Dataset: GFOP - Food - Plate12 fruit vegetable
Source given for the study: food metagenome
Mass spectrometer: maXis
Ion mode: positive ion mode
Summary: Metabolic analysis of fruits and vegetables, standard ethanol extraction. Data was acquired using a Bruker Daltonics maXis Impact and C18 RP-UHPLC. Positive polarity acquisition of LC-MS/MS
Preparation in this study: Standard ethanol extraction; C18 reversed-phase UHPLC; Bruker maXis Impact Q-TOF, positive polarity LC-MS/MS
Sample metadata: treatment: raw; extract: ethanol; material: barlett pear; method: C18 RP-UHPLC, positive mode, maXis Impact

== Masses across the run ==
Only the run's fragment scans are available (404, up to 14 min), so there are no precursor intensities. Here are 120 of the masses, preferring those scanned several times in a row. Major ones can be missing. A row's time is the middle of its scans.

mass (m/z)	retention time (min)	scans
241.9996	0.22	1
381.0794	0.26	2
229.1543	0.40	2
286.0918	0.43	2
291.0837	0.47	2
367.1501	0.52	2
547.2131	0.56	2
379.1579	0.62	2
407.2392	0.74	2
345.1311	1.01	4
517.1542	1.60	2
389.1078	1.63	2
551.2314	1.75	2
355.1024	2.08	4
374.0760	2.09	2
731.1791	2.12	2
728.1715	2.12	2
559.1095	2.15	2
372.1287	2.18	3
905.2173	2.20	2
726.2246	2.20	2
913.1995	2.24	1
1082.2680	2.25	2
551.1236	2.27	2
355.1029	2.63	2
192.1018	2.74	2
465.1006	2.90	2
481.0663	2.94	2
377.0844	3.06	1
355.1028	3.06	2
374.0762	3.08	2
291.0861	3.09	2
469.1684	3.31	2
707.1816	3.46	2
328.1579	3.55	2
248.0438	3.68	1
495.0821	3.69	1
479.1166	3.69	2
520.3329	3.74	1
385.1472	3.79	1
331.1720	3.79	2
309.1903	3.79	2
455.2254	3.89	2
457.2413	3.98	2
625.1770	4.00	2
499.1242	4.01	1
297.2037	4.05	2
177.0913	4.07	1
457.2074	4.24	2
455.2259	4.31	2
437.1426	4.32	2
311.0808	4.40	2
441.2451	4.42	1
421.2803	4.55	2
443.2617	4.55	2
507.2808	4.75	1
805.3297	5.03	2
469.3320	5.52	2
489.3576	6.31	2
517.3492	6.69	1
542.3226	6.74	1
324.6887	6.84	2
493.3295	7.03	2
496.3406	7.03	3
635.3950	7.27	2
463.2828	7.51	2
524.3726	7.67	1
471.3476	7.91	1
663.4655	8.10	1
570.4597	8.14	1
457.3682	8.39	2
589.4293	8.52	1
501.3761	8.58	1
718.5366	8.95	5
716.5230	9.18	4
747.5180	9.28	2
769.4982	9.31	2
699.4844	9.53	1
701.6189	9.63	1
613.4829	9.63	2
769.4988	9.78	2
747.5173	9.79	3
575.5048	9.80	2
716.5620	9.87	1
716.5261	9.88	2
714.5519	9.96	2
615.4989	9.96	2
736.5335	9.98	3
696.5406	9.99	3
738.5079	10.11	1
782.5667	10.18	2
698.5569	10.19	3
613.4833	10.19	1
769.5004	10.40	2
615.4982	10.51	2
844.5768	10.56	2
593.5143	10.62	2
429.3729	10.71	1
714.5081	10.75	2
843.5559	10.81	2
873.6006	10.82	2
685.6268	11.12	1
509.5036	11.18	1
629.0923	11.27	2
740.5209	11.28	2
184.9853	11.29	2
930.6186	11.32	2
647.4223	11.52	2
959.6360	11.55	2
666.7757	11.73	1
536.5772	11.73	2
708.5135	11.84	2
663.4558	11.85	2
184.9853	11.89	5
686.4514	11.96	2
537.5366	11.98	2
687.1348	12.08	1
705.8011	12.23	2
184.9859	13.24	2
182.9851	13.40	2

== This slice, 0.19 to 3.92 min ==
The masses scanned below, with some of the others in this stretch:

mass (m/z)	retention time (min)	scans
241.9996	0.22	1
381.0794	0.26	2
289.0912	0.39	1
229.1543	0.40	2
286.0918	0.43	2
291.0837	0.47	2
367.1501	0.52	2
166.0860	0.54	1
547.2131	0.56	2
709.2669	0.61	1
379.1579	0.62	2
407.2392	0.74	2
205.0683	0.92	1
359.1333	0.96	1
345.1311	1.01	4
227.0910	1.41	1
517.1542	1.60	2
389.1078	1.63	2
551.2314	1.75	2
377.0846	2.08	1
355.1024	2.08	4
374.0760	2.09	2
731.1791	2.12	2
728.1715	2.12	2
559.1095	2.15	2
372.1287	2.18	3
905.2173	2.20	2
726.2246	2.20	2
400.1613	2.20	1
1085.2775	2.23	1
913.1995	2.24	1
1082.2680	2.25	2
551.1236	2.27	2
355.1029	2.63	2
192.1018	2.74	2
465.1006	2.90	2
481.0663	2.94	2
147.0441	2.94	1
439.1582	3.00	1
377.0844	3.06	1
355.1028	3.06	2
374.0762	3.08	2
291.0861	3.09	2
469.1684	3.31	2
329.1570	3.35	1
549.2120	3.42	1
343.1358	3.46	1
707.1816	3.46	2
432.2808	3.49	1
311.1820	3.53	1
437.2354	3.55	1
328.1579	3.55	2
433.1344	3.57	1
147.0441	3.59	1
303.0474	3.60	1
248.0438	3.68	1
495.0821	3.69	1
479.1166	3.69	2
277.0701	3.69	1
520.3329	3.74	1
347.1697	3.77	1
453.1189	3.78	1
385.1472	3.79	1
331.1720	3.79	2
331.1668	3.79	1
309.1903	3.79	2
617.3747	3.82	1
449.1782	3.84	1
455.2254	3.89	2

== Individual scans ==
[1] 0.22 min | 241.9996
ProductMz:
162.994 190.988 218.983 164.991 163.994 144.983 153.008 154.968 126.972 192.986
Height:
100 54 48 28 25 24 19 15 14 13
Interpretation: Reads as inorganic or metal-containing ion. (p = 0.80)

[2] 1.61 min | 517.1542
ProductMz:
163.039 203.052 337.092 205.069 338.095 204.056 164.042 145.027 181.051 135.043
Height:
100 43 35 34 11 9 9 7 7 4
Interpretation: Losses from the precursor: C6H12O6 to 337.092. Ranked ion formulas (unconfirmed): C21H26N4NaO10+, score 0.10.

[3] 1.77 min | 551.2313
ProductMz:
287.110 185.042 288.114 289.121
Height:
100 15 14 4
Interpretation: Ion formula probably C22H40NaO14+. (p = 0.70).
Peaks: 185.042: C6H10NaO5+; 287.110: C11H20NaO7+

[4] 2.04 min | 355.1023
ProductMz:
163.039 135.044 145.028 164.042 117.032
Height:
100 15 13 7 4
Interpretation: Neutral formula C16H18O9 ([M+H]+); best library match Chlorogenic Acid, SMILES C1(O)C(O)CC(O)(C(=O)O)CC1OC(=O)C=Cc1ccc(O)c(O)c1. The spectrum does not separate it from Cryptochlorogenic acid (O=C(C=Cc1ccc(O)c(O)c1)OC1C(O)CC(O)(C(=O)O)CC1O). Class: Organooxygen compounds.
Peaks: 135.044: C8H7O2+; 145.028: C9H5O2+; 163.039: C9H7O3+

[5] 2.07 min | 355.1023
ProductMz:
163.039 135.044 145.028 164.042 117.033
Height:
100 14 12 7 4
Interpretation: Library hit: Chlorogenic Acid; C16H18O9; [M+H]+; O=C(C=Cc1ccc(O)c(O)c1)OC1CC(O)(C(=O)O)CC(O)C1O. The spectrum does not separate it from Cryptochlorogenic acid (O=C(C=Cc1ccc(O)c(O)c1)OC1C(O)CC(O)(C(=O)O)CC1O).
Peaks: 117.033: C8H5O+; 135.044: C8H7O2+; 145.028: C9H5O2+; 163.039: C9H7O3+

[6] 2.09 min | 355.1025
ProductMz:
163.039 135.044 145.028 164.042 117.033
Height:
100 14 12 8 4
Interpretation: Neutral formula C16H18O9 ([M+H]+); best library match Chlorogenic Acid, SMILES O=C(C=Cc1ccc(O)c(O)c1)OC1CC(O)(C(=O)O)CC(O)C1O. Ambiguous: Cryptochlorogenic acid (O=C(C=Cc1ccc(O)c(O)c1)OC1C(O)CC(O)(C(=O)O)CC1O) fits too. (Organooxygen compounds).
Peaks: 117.033: C8H5O+; 135.044: C8H7O2+; 145.028: C9H5O2+; 163.039: C9H7O3+

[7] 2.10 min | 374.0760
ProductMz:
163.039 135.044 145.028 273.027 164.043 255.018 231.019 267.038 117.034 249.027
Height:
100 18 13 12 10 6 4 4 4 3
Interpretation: Unassigned.

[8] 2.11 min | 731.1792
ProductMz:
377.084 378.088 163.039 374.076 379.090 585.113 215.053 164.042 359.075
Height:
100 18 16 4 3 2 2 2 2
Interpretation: Appears at about the same time as scan 4, and together they fit one molecule, C16H18O9, as [M+H]+ there and [2M+Na]+ here. The ion is then C32H36NaO18+.
Peaks: 163.039: C9H7O3+; 377.084: C16H18NaO9+

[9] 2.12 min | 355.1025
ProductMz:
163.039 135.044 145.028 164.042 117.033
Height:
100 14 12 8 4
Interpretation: [M+H]+ of Chlorogenic Acid (C16H18O9); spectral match. O=C(C=Cc1ccc(O)c(O)c1)OC1CC(O)(C(=O)O)CC(O)C1O Could also be Cryptochlorogenic acid (O=C(C=Cc1ccc(O)c(O)c1)OC1C(O)CC(O)(C(=O)O)CC1O).
Peaks: 117.033: C8H5O+; 135.044: C8H7O2+; 145.028: C9H5O2+; 163.039: C9H7O3+

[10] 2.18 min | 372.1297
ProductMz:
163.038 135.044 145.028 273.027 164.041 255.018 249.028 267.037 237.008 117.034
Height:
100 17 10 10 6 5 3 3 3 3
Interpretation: Ion C16H22NO9+, likely [M+NH4]+ of C16H18O9; structure open. (p = 0.97). Likely class: Cinnamic acids and derivatives.
Peaks: 135.044: C8H7O2+; 145.028: C9H5O2+; 163.038: C9H7O3+

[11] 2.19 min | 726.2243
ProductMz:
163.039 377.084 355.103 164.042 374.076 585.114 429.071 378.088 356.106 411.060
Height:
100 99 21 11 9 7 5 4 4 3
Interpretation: Comes out with scan 10, and the two masses fit one molecule, C16H18O9, as [M+NH4]+ there and [2M+NH4]+ here. [2M+NH4]+ of C16H18O9; best candidate, uncertain: Chlorogenic Acid, O=C(C=Cc1ccc(O)c(O)c1)OC1CC(O)(C(=O)O)CC(O)C1O. This ion alone may not settle the call. (p = 0.70).
Peaks: 163.039: C9H7O3+; 355.103: C16H19O9+

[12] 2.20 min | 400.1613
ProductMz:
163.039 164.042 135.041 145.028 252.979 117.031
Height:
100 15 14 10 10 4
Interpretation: Ion C18H26NO9+, likely [M+NH4]+ of C18H22O9; structure open. (p = 0.80).
Possible structures for C18H22O9 [M+NH4]+ (probability): Ethyl chlorogenate, CCOC(=O)C1(O)CC(O)C(O)C(OC(=O)C=Cc2ccc(O)c(O)c2)C1 11%; CC1(C)OCC(C(CC(O)C(=O)O)OC(=O)C=Cc2ccc(O)c(O)c2)O1 4%; Ethyl 4-O-caffeoylquinate, CCOC(=O)C1(O)CC(O)C(OC(=O)C=Cc2ccc(O)c(O)c2)C(O)C1 4%; other 81%
Peaks: 145.028: C9H5O2+; 163.039: C9H7O3+

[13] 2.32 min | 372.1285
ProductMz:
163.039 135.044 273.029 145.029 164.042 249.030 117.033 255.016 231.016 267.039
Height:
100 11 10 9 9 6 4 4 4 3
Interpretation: Elutes with scan 11, and the two masses fit one molecule, C16H18O9, as [2M+NH4]+ there and [M+NH4]+ here. So this ion is probably C16H22NO9+.
Peaks: 117.033: C8H5O+; 135.044: C8H7O2+; 145.029: C9H5O2+; 163.039: C9H7O3+

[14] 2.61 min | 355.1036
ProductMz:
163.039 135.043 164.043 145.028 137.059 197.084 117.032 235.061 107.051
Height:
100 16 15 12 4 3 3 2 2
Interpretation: Chlorogenic Acid, C16H18O9, [M+H]+, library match (level 2). SMILES O=C(C=Cc1ccc(O)c(O)c1)OC1CC(O)(C(=O)O)CC(O)C1O The spectrum does not separate it from Cryptochlorogenic acid (O=C(C=Cc1ccc(O)c(O)c1)OC1C(O)CC(O)(C(=O)O)CC1O). Compound class: Organooxygen compounds.
Peaks: 135.043: C8H7O2+; 145.028: C9H5O2+; 163.039: C9H7O3+

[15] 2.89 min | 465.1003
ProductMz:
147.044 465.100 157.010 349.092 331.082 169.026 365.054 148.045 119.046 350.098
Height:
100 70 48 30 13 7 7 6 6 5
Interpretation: Ion C19H22NaO12+, likely [M+Na]+ of C19H22O12; structure open. (p = 0.93).
Possible structures for C19H22O12 [M+Na]+ (probability): O=C(O)CC(OC1OC(COC(=O)C=Cc2ccc(O)cc2)C(O)C(O)C1O)C(=O)O (in silico) 18%; O=C(O)CC(OC(=O)C=Cc1ccc(OC2OC(CO)C(O)C(O)C2O)cc1)C(=O)O (in silico) 4%; other 78%
Peaks: 147.044: C9H7O2+; 157.010: C4H6NaO5+; 169.026: C9H6NaO2+; 331.082: C17H15O7+; 349.092: C17H17O8+; 465.100: C19H22NaO12+ (precursor)

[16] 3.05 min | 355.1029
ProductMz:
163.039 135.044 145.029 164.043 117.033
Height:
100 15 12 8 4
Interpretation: C16H18O9, seen as [M+H]+. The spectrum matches Chlorogenic Acid, C(=O)(O)C1(O)CC(O)C(O)C(OC(=O)C=Cc2ccc(O)c(O)c2)C1 (MSI level 2). The isomer Cryptochlorogenic acid (O=C(C=Cc1ccc(O)c(O)c1)OC1C(O)CC(O)(C(=O)O)CC1O) fits about as well.
Peaks: 117.033: C8H5O+; 135.044: C8H7O2+; 145.029: C9H5O2+; 163.039: C9H7O3+

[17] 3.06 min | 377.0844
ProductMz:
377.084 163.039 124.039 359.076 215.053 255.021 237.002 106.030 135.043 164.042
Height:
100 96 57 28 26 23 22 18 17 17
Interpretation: Appears at about the same time as scan 16, and together they fit one molecule, C16H18O9, as [M+H]+ there and [M+Na]+ here. [M+Na]+ of C16H18O9; probably Chlorogenic Acid, O=C(C=Cc1ccc(O)c(O)c1)OC1CC(O)(C(=O)O)CC(O)C1O or a near isomer. (p = 0.90).
Possible structures for C16H18O9 [M+Na]+ (probability): Chlorogenic Acid, O=C(C=Cc1ccc(O)c(O)c1)OC1CC(O)(C(=O)O)CC(O)C1O 40%; Cryptochlorogenic acid, O=C(C=Cc1ccc(O)c(O)c1)OC1C(O)CC(O)(C(=O)O)CC1O 15%; 1-Caffeoylquinic acid, O=C(C=Cc1ccc(O)c(O)c1)OC1(C(=O)O)CC(O)C(O)C(O)C1 8%; O=COC1(O)CC(O)C(OC(=O)C=Cc2ccc(O)c(O)c2)C(O)C1 4%; O=C(C=Cc1ccc(O)c(O)c1)OC1CC(O)C(O)CC1(O)C(=O)O 4%; other 29%
Peaks: 135.043: C6H8NaO2+; 163.039: C9H7O3+; 215.053: C7H12NaO6+; 377.084: C16H18NaO9+ (precursor)

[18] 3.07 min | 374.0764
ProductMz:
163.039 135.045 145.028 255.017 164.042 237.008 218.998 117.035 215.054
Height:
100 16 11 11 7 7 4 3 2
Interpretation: Unassigned.

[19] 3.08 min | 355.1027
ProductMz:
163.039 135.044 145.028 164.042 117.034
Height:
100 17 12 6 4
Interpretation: Level 2: Chlorogenic Acid | C16H18O9 | [M+H]+ | O=C(C=Cc1ccc(O)c(O)c1)OC1CC(O)(C(=O)O)CC(O)C1O Alternative with the same formula: Cryptochlorogenic acid (O=C(C=Cc1ccc(O)c(O)c1)OC1C(O)CC(O)(C(=O)O)CC1O). Compound class: Organic oxygen compounds > Organooxygen compounds.
Peaks: 117.034: C8H5O+; 135.044: C8H7O2+; 145.028: C9H5O2+; 163.039: C9H7O3+

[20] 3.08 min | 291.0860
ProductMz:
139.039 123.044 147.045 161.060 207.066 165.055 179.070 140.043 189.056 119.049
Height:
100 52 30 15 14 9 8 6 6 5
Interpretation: Level 2: epicatechin | C15H14O6 | [M+H]+ | Oc1cc(O)c2c(c1)OC(c1ccc(O)c(O)c1)C(O)C2 The isomer 3`,4,4`,5,7-Pentahydroxyflavan (Oc1cc(O)c2c(c1)OC(c1ccc(O)c(O)c1)CC2O) fits about as well. Class: Phenylpropanoids and polyketides > Flavonoids.
Peaks: 119.049: C8H7O+; 123.044: C7H7O2+; 139.039: C7H7O3+; 147.045: C9H7O2+; 161.060: C10H9O2+; 165.055: C9H9O3+; 179.070: C10H11O3+; 207.066: C11H11O4+ (loss of C4H4O2)

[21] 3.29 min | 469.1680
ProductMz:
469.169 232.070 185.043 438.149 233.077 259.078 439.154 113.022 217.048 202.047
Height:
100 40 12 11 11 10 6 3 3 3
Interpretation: [M+Na]+ of C20H30O11; a weak lead is COc1cc(C=CCO)cc(OC)c1OC(CO)COC1OC(CO)C(O)C(O)C1O or something close to it. (p = 0.64).
Peaks: 185.043: C6H10NaO5+; 217.048: C10H10NaO4+; 232.070: C11H13NaO4+•; 259.078: C9H16NaO7+; 438.149: C19H27NaO10+•; 469.169: C20H30NaO11+ (precursor)

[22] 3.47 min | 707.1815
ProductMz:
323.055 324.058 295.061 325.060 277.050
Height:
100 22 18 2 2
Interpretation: Ion formula probably C32H35O18+. (p = 0.80).
Peaks: 295.061: C17H11O5+; 323.055: C18H11O6+

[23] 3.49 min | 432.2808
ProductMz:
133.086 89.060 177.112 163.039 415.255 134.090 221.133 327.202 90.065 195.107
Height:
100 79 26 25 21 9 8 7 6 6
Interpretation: Likely Nonaethylene glycol, OCCOCCOCCOCCOCCOCCOCCOCCOCCO (C18H38O10, [M+NH4]+). (p = 0.85). Likely class: Organooxygen compounds.
Possible structures for C18H38O10 [M+NH4]+ (probability): Nonaethylene glycol, OCCOCCOCCOCCOCCOCCOCCOCCOCCO 85%; other 15%
Peaks: 89.060: C4H9O2+ (*CCOCCO); 133.086: C6H13O3+ (*CCOCCOCCO); 163.039: C9H7O3+; 177.112: C8H17O4+ (*CCOCCOCCOCCO); 221.133: C17H17+; 327.202: C14H31O8+ (*OCCOCCOCCOCCOCCOCCOCCO); 415.255: C18H39O10+ (loss of NH3)

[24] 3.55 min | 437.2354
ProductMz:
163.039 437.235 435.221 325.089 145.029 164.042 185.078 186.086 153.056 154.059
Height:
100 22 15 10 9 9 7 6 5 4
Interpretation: Elutes with scan 23, and the two masses fit one molecule, C18H38O10, as [M+NH4]+ there and [M+Na]+ here. Likely Nonaethylene glycol, OCCOCCOCCOCCOCCOCCOCCOCCOCCO (C18H38O10, [M+Na]+). (p = 0.81). Likely class: Organooxygen compounds. This ion alone may not settle the call.
Peaks: 145.029: C9H5O2+; 163.039: C9H7O3+; 185.078: C7H14NaO4+; 437.235: C18H38NaO10+ (precursor)

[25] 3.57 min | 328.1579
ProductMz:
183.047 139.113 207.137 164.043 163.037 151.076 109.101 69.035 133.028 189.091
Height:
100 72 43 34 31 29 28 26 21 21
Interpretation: Low-mass fragments fit 109.101 C8H13+.

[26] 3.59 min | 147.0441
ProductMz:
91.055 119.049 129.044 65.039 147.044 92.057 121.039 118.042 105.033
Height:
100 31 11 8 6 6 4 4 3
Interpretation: Composition C9H7O2+; not identified further. (p = 1.00).
Peaks: 65.039: C5H5+ (loss of C4H2O2); 91.055: C7H7+ (loss of C2O2); 119.049: C8H7O+ (loss of CO); 147.044: C9H7O2+ (precursor)

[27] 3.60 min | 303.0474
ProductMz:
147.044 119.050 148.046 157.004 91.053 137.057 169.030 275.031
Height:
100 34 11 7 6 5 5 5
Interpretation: Ion C13H12NaO7+, likely [M+Na]+ of C13H12O7; structure open. (p = 0.97). Likely class: Cinnamic acids and derivatives.
Possible structures for C13H12O7 [M+Na]+ (probability): 2-(p-coumaroyl)malic acid, O=C(O)CC(OC(=O)C=Cc1ccc(O)cc1)C(=O)O 49%; O=C(O)CC(O)C(=O)OC(=O)C=Cc1ccc(O)cc1 5%; other 46%
Peaks: 119.050: C8H7O+; 147.044: C9H7O2+

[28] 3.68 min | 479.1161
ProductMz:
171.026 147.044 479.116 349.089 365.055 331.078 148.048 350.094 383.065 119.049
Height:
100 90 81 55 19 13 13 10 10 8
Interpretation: Ion C20H24NaO12+, likely [M+Na]+ of C20H24O12; structure open. (p = 0.94).
Peaks: 119.049: C8H7O+; 147.044: C9H7O2+; 171.026: C5H8NaO5+; 331.078: C15H16NaO7+; 349.089: C15H18NaO8+; 479.116: C20H24NaO12+ (precursor)

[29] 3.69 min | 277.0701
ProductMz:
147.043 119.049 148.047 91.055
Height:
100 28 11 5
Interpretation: Ion C14H13O6+, likely [M+H]+ of C14H12O6; structure open. (p = 0.75). Likely class: Cinnamic acids and derivatives.
Peaks: 91.055: C7H7+; 119.049: C8H7O+; 147.043: C9H7O2+

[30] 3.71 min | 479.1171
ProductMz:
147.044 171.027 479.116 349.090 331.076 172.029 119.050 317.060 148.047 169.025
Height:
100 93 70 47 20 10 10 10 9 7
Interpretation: Ion C20H24NaO12+, likely [M+Na]+ of C20H24O12; structure open. (p = 0.94).
Peaks: 119.050: C8H7O+; 147.044: C9H7O2+; 169.025: C9H6NaO2+; 171.027: C5H8NaO5+; 349.090: C15H18NaO8+; 479.116: C20H24NaO12+ (precursor)

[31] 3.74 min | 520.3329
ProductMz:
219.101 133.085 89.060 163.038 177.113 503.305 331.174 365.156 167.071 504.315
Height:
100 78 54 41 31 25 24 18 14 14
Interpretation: Likely undecaethylene glycol, OCCOCCOCCOCCOCCOCCOCCOCCOCCOCCOCCO (C22H46O12, [M+NH4]+). (p = 0.90). Likely class: Organooxygen compounds. A better scan would help confirm this.
Possible structures for C22H46O12 [M+NH4]+ (probability): undecaethylene glycol, OCCOCCOCCOCCOCCOCCOCCOCCOCCOCCOCCO 90%; other 10%
Peaks: 89.060: C4H9O2+ (*CCOCCO); 133.085: C6H13O3+ (*CCOCCOCCO); 163.038: C9H7O3+; 167.071: C9H11O3+; 219.101: C13H15O3+; 503.305: C22H47O12+ (loss of NH3)

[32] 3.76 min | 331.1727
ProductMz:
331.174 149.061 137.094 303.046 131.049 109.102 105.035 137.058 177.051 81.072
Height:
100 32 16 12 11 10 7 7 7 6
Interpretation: Ion C14H28NaO7+, likely [M+Na]+ of C14H28O7; structure open. (p = 0.92). Likely class: Fatty Acyls. This ion alone may not settle the call.
Peaks: 131.049: C9H7O+; 137.058: C6H10NaO2+; 137.094: C7H14NaO+; 149.061: C9H9O2+; 331.174: C14H28NaO7+ (precursor)

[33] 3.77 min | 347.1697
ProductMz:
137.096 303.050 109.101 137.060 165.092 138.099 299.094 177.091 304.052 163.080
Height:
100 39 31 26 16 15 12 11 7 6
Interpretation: Ion formula probably C16H27O8+. (p = 0.66).
Possible structures for C16H26O8 [M+H]+ (probability): CC1(C)CC(=O)C=C(COCC2OC(O)C(O)C(O)C2O)C1CO 13%; CC1CCC2C=COC(OC3OC(C(O)O)C(C)(O)C(O)C3O)C12 4%; other 83%
Peaks: 109.101: C8H13+; 137.060: C8H9O2+; 137.096: C9H13O+; 165.092: C10H13O2+; 177.091: C11H13O2+

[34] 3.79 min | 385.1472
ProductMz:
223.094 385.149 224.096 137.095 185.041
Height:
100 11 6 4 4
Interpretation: Ion C16H26NaO9+, likely [M+Na]+ of C16H26O9; structure open. (p = 0.99).
Peaks: 223.094: C10H16NaO4+; 385.149: C16H26NaO9+ (precursor)

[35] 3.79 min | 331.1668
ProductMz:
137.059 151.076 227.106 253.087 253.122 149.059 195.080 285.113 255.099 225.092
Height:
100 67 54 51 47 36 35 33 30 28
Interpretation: Reads as calcium adduct ion (CaC15H28N2O2Na+). (p = 0.53)

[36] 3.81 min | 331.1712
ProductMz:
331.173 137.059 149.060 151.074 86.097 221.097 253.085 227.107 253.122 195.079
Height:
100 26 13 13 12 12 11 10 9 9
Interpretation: Low-mass fragments fit 86.097 C5H12N+.

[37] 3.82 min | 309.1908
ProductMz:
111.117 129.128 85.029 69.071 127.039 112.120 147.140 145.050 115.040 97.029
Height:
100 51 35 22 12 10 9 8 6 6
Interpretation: Appears at about the same time as scan 32, and the two masses fit one molecule, C14H28O7, as [M+Na]+ there and [M+H]+ here. The ion is then C14H29O7+.
Peaks: 69.071: C5H9+; 85.029: C4H5O2+; 97.029: C5H5O2+; 111.117: C8H15+; 127.039: C6H7O3+; 129.128: C8H17O+; 145.050: C6H9O4+

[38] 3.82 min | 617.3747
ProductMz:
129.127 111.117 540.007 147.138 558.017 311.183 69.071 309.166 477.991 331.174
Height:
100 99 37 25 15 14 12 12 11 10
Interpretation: Composition C28H57O14+; not identified further. (p = 0.95). Likely class: Fatty Acyls.
Possible structures for C14H28O7 [2M+H]+ (probability): CC(O)CCCC(C)(C)OC1OC(CO)C(O)C(O)C1O (in silico) 12%; CC(O)CCCCC(C)OC1OC(CO)C(O)C(O)C1O (in silico) 3%; CC(CCCC(C)(C)O)OC1OC(CO)C(O)C(O)C1O (in silico) 3%; other 82%
Peaks: 111.117: C8H15+; 129.127: C8H17O+; 147.138: C8H19O2+; 331.174: C16H27O7+

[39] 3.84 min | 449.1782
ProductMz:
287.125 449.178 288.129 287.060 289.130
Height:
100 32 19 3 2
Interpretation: Ion C21H30NaO9+, likely [M+Na]+ of C21H30O9; structure open. (p = 0.93).
Peaks: 287.125: C15H20NaO4+; 449.178: C21H30NaO9+ (precursor)

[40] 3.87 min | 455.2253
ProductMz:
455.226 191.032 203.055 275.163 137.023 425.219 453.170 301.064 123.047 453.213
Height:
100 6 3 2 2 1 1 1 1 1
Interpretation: Ion formula probably C21H36NaO9+. (p = 0.85).
Peaks: 137.023: C7H5O3+; 191.032: C8H8NaO4+; 203.055: C8H11O6+; 275.163: C15H24NaO3+; 455.226: C21H36NaO9+ (precursor)

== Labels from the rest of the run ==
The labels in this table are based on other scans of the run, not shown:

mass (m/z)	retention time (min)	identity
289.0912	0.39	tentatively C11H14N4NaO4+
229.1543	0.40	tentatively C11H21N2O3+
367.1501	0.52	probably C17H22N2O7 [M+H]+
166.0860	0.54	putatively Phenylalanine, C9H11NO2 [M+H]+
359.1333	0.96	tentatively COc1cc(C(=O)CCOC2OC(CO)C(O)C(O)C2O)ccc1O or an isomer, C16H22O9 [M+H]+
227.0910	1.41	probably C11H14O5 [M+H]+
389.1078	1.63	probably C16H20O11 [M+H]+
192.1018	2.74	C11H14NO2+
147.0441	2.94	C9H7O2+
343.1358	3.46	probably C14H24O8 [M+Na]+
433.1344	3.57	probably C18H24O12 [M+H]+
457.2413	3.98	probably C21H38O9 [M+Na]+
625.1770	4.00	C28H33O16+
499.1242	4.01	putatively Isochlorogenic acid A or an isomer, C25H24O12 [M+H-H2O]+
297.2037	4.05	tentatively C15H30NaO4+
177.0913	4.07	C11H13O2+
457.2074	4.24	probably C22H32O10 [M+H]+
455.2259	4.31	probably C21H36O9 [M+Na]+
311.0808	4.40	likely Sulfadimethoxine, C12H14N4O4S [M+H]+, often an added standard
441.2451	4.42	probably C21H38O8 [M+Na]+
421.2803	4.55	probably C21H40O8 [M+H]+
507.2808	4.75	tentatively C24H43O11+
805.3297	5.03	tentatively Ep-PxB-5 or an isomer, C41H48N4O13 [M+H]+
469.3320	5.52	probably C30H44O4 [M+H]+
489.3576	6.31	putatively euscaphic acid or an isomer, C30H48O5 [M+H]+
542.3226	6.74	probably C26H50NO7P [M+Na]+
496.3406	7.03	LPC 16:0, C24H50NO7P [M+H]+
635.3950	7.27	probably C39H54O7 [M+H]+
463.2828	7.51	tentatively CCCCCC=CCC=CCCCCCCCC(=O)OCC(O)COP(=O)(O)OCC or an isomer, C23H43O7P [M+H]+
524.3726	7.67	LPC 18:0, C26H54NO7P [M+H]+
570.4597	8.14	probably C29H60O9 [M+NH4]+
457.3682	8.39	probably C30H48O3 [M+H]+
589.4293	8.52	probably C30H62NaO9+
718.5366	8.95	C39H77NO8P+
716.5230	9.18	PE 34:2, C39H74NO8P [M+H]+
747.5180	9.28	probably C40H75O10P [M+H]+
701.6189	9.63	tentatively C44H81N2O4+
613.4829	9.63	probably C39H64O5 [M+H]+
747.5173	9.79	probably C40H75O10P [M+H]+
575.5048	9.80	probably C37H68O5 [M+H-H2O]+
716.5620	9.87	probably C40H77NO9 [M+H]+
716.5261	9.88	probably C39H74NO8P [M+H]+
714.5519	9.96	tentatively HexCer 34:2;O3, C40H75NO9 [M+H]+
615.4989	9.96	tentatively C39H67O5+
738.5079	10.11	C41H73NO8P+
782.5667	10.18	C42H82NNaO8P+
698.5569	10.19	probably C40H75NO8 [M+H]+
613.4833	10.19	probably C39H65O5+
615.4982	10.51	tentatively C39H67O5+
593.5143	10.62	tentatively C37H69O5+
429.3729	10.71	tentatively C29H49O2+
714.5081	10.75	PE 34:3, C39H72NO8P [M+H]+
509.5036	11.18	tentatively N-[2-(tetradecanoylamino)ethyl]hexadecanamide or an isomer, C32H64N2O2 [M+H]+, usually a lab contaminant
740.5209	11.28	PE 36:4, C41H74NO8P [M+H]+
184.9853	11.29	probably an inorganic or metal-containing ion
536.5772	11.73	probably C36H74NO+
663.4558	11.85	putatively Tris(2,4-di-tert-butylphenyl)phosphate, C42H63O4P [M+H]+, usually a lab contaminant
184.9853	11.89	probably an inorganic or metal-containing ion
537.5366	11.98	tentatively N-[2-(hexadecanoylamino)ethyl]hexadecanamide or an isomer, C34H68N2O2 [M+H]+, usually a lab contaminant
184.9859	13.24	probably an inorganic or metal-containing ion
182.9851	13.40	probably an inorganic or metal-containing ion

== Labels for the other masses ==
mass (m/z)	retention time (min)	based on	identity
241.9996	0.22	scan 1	probably an inorganic or metal-containing ion
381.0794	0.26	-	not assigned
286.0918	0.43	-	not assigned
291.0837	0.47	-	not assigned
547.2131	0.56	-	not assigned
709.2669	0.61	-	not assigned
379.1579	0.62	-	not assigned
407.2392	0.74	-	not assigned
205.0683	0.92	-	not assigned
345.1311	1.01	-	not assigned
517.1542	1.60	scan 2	not assigned
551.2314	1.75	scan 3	tentatively C22H40NaO14+
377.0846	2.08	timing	probably [M+Na]+ of the molecule that gives 355.1024 (putatively Chlorogenic Acid or an isomer)
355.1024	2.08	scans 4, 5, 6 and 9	putatively Chlorogenic Acid or an isomer, C16H18O9 [M+H]+
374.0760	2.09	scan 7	not assigned
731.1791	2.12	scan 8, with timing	probably [2M+Na]+ of the molecule that gives 355.1024 (putatively Chlorogenic Acid or an isomer)
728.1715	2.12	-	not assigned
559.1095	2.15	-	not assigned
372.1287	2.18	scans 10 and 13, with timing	probably [M+NH4]+ of the molecule that gives 726.2246 (tentatively Chlorogenic Acid)
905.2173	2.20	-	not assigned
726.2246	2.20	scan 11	tentatively Chlorogenic Acid, C16H18O9 [2M+NH4]+
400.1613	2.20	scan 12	probably C18H22O9 [M+NH4]+
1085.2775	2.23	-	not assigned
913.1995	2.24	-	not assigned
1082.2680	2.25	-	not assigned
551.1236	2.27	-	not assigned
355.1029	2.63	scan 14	putatively Chlorogenic Acid or an isomer, C16H18O9 [M+H]+
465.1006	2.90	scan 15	probably C19H22O12 [M+Na]+
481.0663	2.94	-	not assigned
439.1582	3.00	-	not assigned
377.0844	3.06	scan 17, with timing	probably [M+Na]+ of the molecule that gives 355.1028 (putatively Chlorogenic Acid or an isomer)
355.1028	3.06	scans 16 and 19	putatively Chlorogenic Acid or an isomer, C16H18O9 [M+H]+
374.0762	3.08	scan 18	not assigned
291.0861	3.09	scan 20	putatively epicatechin or an isomer, C15H14O6 [M+H]+
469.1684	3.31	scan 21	tentatively COc1cc(C=CCO)cc(OC)c1OC(CO)COC1OC(CO)C(O)C(O)C1O or an isomer, C20H30O11 [M+Na]+
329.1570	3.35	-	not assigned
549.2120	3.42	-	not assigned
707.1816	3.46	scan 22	tentatively C32H35O18+
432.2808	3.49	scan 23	likely Nonaethylene glycol, C18H38O10 [M+NH4]+, usually a lab contaminant
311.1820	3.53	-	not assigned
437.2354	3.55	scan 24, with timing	probably [M+Na]+ of the molecule that gives 432.2808 (likely Nonaethylene glycol), usually a lab contaminant
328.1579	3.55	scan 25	not assigned
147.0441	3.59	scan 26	C9H7O2+
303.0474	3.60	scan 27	probably C13H12O7 [M+Na]+
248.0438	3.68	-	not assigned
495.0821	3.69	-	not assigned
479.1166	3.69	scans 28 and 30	probably C20H24O12 [M+Na]+
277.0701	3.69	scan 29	probably C14H12O6 [M+H]+
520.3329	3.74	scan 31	likely undecaethylene glycol, C22H46O12 [M+NH4]+, usually a lab contaminant
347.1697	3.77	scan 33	tentatively C16H27O8+
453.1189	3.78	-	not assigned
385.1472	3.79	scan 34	probably C16H26O9 [M+Na]+
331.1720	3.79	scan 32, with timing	probably [M+Na]+ of the molecule that gives 309.1903 (C14H28O7)
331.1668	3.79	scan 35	probably a calcium adduct ion
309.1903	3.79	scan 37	probably C14H28O7 [M+H]+
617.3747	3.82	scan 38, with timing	probably [2M+H]+ of the molecule that gives 309.1903 (C14H28O7)
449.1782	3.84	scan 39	probably C21H30O9 [M+Na]+
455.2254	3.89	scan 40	tentatively C21H36NaO9+
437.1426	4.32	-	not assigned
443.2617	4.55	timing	probably [M+Na]+ of the molecule that gives 421.2803 (C21H40O8)
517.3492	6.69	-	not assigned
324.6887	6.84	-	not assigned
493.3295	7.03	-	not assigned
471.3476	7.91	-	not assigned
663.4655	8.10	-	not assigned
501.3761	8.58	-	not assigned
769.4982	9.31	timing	probably [M+Na]+ of the molecule that gives 747.5180 (C40H75O10P)
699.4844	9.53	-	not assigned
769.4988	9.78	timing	probably [M+Na]+ of the molecule that gives 747.5173 (C40H75O10P)
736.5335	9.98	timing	probably [M+Na]+ of the molecule that gives 714.5519 (tentatively HexCer 34:2;O3)
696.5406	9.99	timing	probably [M+H-H2O]+ of the molecule that gives 714.5519 (tentatively HexCer 34:2;O3)
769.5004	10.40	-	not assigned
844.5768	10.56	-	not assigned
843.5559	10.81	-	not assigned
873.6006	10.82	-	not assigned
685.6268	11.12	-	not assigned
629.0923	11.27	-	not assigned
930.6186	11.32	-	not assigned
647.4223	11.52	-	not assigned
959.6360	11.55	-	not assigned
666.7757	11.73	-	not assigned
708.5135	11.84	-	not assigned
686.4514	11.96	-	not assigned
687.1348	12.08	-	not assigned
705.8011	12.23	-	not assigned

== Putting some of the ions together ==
- At 2.08 min, 3 masses probably come from one molecule, putatively Chlorogenic Acid or an isomer (C16H18O9): 355.1024 [M+H]+, 377.0846 [M+Na]+ and 731.1791 [2M+Na]+.
- At 2.20 min, 2 masses probably come from one molecule, tentatively Chlorogenic Acid (C16H18O9): 726.2246 [2M+NH4]+ and 372.1287 [M+NH4]+.
- At 3.06 min, 2 masses probably come from one molecule, putatively Chlorogenic Acid or an isomer (C16H18O9): 355.1028 [M+H]+ and 377.0844 [M+Na]+.
- At 3.49 min, 2 masses probably come from one molecule, likely Nonaethylene glycol (C18H38O10), usually a lab contaminant: 432.2808 [M+NH4]+ and 437.2354 [M+Na]+.
- At 3.79 min, 3 masses probably come from one molecule, C14H28O7: 309.1903 [M+H]+, 331.1720 [M+Na]+ and 617.3747 [2M+H]+.
- At 4.55 min, 2 masses probably come from one molecule, C21H40O8: 421.2803 [M+H]+ and 443.2617 [M+Na]+.
- At 9.28 min, 2 masses probably come from one molecule, C40H75O10P: 747.5180 [M+H]+ and 769.4982 [M+Na]+.
- At 9.79 min, 2 masses probably come from one molecule, C40H75O10P: 747.5173 [M+H]+ and 769.4988 [M+Na]+.
- At 9.96 min, 3 masses probably come from one molecule, tentatively HexCer 34:2;O3 (C40H75NO9): 714.5519 [M+H]+, 736.5335 [M+Na]+ and 696.5406 [M+H-H2O]+.